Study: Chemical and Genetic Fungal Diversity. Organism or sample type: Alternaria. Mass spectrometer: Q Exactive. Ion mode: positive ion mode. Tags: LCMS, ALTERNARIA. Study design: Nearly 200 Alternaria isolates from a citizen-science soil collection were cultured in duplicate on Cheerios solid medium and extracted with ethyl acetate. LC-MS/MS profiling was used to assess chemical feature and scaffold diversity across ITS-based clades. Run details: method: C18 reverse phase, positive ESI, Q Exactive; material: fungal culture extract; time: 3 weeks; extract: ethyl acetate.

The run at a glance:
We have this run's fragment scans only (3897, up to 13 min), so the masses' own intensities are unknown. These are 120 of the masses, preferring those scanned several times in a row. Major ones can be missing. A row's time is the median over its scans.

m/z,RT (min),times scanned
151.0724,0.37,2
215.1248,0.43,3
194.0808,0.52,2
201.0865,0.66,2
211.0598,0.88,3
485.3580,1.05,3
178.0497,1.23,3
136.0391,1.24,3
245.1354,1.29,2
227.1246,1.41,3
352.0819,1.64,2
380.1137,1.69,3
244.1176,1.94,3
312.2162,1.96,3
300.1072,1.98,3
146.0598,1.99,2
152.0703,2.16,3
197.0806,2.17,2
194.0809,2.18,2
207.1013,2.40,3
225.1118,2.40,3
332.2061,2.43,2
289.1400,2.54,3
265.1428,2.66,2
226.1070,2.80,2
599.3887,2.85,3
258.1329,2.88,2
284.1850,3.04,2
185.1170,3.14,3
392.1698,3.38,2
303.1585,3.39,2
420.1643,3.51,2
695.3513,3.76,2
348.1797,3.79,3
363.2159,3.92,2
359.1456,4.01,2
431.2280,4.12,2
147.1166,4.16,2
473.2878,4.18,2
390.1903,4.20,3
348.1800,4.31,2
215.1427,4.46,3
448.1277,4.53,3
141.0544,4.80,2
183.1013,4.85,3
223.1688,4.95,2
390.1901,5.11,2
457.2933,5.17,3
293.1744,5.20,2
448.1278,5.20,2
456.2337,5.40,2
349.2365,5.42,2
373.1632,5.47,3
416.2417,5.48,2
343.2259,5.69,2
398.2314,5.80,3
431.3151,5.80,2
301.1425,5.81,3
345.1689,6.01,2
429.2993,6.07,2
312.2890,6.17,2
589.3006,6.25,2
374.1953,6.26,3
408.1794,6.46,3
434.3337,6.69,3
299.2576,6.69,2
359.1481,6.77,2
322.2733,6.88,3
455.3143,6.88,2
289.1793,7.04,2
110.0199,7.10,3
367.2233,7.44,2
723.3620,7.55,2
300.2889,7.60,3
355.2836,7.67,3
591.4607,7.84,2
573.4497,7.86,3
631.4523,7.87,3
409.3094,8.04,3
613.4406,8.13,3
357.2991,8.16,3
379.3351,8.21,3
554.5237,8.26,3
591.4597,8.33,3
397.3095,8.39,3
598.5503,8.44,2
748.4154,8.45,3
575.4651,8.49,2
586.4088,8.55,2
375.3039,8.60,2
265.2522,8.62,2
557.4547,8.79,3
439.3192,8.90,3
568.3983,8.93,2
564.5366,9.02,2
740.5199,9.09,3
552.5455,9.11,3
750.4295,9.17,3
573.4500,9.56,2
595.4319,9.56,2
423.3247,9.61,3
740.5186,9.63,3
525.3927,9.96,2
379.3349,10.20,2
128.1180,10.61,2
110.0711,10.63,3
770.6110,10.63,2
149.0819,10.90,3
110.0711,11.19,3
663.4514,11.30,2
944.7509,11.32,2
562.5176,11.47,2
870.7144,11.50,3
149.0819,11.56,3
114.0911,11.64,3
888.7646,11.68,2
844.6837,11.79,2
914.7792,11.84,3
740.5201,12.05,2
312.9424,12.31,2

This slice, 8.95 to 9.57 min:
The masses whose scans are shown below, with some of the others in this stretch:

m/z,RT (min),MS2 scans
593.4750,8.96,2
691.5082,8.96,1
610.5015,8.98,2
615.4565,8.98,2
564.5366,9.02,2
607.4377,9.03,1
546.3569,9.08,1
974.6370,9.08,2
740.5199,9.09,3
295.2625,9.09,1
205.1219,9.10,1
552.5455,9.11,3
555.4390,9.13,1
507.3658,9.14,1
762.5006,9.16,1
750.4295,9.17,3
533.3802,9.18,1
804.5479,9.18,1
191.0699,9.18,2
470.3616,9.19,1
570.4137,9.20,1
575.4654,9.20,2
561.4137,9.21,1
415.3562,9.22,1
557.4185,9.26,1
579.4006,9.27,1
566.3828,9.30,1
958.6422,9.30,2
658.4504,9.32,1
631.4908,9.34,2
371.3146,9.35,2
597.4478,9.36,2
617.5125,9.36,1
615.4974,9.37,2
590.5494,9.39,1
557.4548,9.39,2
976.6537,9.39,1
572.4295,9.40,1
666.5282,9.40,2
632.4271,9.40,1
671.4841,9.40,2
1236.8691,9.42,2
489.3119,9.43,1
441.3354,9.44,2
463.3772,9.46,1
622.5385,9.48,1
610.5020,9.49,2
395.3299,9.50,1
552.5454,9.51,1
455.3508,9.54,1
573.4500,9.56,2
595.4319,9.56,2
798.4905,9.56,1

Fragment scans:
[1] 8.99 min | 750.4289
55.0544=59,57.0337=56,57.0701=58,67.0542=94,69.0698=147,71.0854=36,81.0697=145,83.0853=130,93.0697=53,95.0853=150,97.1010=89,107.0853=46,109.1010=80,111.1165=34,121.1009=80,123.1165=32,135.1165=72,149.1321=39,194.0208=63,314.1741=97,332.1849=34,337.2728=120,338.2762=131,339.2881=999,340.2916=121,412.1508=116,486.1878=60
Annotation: Low-mass fragments fit 95.0853 C7H11+, 83.0853 C6H11+, 81.0697 C6H9+, 69.0698 C5H9+, 67.0542 C5H7+.

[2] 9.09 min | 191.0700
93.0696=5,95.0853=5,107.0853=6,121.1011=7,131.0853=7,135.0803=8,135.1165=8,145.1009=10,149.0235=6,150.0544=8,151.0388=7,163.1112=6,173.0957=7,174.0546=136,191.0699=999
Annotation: Reads as calcium adduct ion (CaC5H15N2O3+).

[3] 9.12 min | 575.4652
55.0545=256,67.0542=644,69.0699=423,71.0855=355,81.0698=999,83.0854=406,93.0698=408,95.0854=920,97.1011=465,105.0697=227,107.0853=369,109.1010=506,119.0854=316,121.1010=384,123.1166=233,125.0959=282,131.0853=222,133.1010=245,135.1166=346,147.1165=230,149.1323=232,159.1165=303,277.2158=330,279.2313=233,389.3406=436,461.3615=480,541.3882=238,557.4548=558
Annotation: Losses from the precursor: H2O to 557.4548. Best ion formula, uncertain: C36H63O5+. Class: Glycerolipids.

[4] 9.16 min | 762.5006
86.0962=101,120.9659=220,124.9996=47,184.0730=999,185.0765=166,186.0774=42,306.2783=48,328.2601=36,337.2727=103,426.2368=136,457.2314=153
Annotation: Best ion formula, uncertain: C41H74NNaO8P+. Class: Glycerophospholipids. This scan alone may not settle the call.

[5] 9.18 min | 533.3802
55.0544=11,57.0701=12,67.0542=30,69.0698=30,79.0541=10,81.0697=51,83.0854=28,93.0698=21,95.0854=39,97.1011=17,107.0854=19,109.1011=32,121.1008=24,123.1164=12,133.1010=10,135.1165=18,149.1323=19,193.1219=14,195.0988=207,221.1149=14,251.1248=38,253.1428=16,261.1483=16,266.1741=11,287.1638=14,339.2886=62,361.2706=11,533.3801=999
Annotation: Best ion formula, uncertain: C30H54NaO6+.

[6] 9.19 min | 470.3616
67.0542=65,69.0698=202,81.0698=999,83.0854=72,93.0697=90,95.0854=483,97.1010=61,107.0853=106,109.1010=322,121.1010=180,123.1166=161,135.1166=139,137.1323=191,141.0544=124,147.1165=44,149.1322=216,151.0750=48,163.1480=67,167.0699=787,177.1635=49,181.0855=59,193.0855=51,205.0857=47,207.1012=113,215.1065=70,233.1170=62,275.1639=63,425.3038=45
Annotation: The ion is C30H48NO3+. Class: Prenol lipids.

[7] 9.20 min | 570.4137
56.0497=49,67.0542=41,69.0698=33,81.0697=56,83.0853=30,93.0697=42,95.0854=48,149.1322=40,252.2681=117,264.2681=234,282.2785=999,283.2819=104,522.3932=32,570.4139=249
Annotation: The ion is C35H56NO5+.

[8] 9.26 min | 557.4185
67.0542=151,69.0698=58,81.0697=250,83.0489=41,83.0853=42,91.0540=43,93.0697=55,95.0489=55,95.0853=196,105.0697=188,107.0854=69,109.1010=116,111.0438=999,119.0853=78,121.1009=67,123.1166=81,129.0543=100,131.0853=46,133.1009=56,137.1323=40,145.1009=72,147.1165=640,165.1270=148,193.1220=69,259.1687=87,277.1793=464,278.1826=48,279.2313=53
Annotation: Precursor ion composition C35H57O5+; no structure assigned.

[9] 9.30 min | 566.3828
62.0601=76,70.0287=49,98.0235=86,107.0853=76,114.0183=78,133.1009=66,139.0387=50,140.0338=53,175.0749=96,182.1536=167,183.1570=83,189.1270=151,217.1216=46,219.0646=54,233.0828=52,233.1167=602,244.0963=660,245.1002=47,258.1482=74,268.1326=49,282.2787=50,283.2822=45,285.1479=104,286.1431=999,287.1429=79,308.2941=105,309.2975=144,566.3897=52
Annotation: Low-mass fragments fit 140.0338 C6H6NO3+, 114.0183 C4H4NO3+, 107.0853 C8H11+, 98.0235 C4H4NO2+, 62.0601 C2H8NO+. Formula candidates: C35H52NO5+ 0.81.

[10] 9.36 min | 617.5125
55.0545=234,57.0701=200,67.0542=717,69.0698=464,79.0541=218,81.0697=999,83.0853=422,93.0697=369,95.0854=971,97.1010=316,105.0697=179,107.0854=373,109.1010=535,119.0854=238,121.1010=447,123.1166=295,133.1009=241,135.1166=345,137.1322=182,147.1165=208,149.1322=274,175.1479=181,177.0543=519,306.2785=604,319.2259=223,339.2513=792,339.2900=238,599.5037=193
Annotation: Best ion formula, uncertain: C39H69O5+.

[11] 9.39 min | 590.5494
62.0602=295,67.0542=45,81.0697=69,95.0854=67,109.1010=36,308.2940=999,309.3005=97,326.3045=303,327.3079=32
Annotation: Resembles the [M+H-H2O]+ spectrum of Cer 36:2;O2 (m/z 546.5245); the precursor differs by +C2H4O. 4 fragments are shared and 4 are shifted. Ion formula C38H72NO3+. The scaffold is a hypothesis.

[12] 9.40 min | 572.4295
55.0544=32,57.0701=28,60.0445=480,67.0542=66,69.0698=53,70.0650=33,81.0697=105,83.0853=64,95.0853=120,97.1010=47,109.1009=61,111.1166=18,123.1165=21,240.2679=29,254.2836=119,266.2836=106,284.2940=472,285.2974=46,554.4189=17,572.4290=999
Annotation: Best ion formula, uncertain: C35H58NO5+.

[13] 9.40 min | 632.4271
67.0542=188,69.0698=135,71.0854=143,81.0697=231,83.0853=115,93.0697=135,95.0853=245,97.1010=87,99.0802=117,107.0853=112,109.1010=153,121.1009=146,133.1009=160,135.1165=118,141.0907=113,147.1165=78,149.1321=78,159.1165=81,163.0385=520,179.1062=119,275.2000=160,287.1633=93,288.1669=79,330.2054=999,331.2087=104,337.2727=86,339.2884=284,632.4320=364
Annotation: Low-mass fragments fit 109.1010 C8H13+, 95.0853 C7H11+, 81.0697 C6H9+, 71.0854 C5H11+, 67.0542 C5H7+. Formula candidates: C33H63NO8P+ 0.62. The first would be C33H62NO8P as [M+H]+.

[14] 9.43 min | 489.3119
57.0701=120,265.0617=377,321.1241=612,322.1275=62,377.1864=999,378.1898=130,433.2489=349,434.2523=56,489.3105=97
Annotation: C29H46O4P+; most likely C29H45O4P as [M+H]+. No structure assigned. Class: Organic phosphoric acids and derivatives.

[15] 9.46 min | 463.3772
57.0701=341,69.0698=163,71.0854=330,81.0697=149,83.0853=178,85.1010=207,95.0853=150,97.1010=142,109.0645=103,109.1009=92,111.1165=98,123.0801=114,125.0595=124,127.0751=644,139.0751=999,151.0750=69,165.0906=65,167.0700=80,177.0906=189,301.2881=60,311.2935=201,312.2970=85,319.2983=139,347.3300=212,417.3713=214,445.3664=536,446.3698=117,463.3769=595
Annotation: The ion is C29H51O4+.

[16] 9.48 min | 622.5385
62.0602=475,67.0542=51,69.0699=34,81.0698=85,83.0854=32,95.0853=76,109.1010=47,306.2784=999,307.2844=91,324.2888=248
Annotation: The ion is C38H72NO5+. Class: Fatty Acyls.

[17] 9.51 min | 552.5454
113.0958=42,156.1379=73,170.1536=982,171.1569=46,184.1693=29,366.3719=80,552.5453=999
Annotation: C34H70N3O2+; most likely C34H69N3O2 as [M+H]+. No structure assigned. Class: Fatty Acyls.
Structure candidates for C34H69N3O2 [M+H]+, most likely first: CCCCCCCCCCCCCCCCCCCC(=O)NCCCCNCCCNC(=O)CCCCCC (in silico) (0.12); not listed (0.88)

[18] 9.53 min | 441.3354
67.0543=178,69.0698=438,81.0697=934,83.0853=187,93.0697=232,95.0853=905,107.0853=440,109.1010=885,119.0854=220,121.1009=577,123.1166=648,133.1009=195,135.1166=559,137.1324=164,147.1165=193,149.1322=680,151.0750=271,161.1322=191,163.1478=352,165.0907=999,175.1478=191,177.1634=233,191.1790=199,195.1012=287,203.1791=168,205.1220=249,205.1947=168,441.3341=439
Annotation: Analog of Alpha-Boswellic acid (CC1(C)CCC2(C)CCC3(C)C(=CCC4C5(C)CCC(O)C(C)(C(=O)O)C5CCC43C)C2C1); mass difference -16.0313, -CH4. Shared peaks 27, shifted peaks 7. Likely C29H44O3, observed as [M+H]+. Treat the relationship as a lead only.

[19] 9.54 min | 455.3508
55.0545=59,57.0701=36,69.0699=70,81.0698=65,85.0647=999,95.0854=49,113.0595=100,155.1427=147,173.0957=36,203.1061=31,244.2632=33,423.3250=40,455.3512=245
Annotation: The ion is C30H47O3+.

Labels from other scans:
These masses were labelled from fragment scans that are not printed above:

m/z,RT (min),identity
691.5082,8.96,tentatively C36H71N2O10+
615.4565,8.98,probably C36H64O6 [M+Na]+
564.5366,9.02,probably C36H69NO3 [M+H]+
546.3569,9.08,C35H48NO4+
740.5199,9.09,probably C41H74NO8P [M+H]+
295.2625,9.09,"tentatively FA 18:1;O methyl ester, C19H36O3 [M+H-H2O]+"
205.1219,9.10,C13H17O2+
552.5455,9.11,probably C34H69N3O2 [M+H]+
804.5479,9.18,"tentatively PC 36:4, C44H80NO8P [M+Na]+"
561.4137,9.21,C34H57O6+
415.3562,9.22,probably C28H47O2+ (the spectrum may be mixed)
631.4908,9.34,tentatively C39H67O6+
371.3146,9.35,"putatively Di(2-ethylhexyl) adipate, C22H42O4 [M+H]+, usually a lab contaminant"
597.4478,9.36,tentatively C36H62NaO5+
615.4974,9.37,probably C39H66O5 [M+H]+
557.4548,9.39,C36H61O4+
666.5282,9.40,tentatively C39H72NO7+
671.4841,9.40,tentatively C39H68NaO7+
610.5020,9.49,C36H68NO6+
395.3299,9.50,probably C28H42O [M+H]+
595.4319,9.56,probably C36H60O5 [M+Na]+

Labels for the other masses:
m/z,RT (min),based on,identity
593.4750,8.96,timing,probably [M+H]+ of the molecule that gives 615.4565 (C36H64O6)
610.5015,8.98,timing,probably [M+NH4]+ of the molecule that gives 615.4565 (C36H64O6)
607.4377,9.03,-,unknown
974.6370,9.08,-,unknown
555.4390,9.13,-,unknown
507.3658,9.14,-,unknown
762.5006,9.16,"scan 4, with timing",probably [M+Na]+ of the molecule that gives 740.5199 (C41H74NO8P)
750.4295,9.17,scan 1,unknown
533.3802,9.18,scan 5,tentatively C30H54NaO6+
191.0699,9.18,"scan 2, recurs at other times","probably a calcium adduct ion (perhaps background, or a peak's tail)"
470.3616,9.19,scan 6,C30H48NO3+
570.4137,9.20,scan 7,C35H56NO5+
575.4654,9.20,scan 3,tentatively C36H63O5+
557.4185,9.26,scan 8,C35H57O5+
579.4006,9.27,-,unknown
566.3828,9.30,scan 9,unknown
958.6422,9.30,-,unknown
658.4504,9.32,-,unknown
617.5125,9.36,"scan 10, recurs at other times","tentatively C39H69O5+ (perhaps background, or a peak's tail)"
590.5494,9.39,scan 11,C38H72NO3+
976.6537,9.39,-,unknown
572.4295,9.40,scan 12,tentatively C35H58NO5+
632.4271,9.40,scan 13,unknown
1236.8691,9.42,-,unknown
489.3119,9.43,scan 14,probably C29H45O4P [M+H]+
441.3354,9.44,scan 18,probably C29H44O3 [M+H]+
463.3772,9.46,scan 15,C29H51O4+
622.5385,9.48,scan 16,C38H72NO5+
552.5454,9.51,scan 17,probably C34H69N3O2 [M+H]+
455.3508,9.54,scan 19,C30H47O3+
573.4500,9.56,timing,probably [M+H]+ of the molecule that gives 595.4319 (C36H60O5)
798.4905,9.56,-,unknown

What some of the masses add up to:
- At 8.98 min, 3 masses probably come from one molecule, C36H64O6: 615.4565 [M+Na]+, 593.4750 [M+H]+ and 610.5015 [M+NH4]+.
- At 9.09 min, 2 masses probably come from one molecule, C41H74NO8P: 740.5199 [M+H]+ and 762.5006 [M+Na]+.
- At 9.56 min, 2 masses probably come from one molecule, C36H60O5: 595.4319 [M+Na]+ and 573.4500 [M+H]+.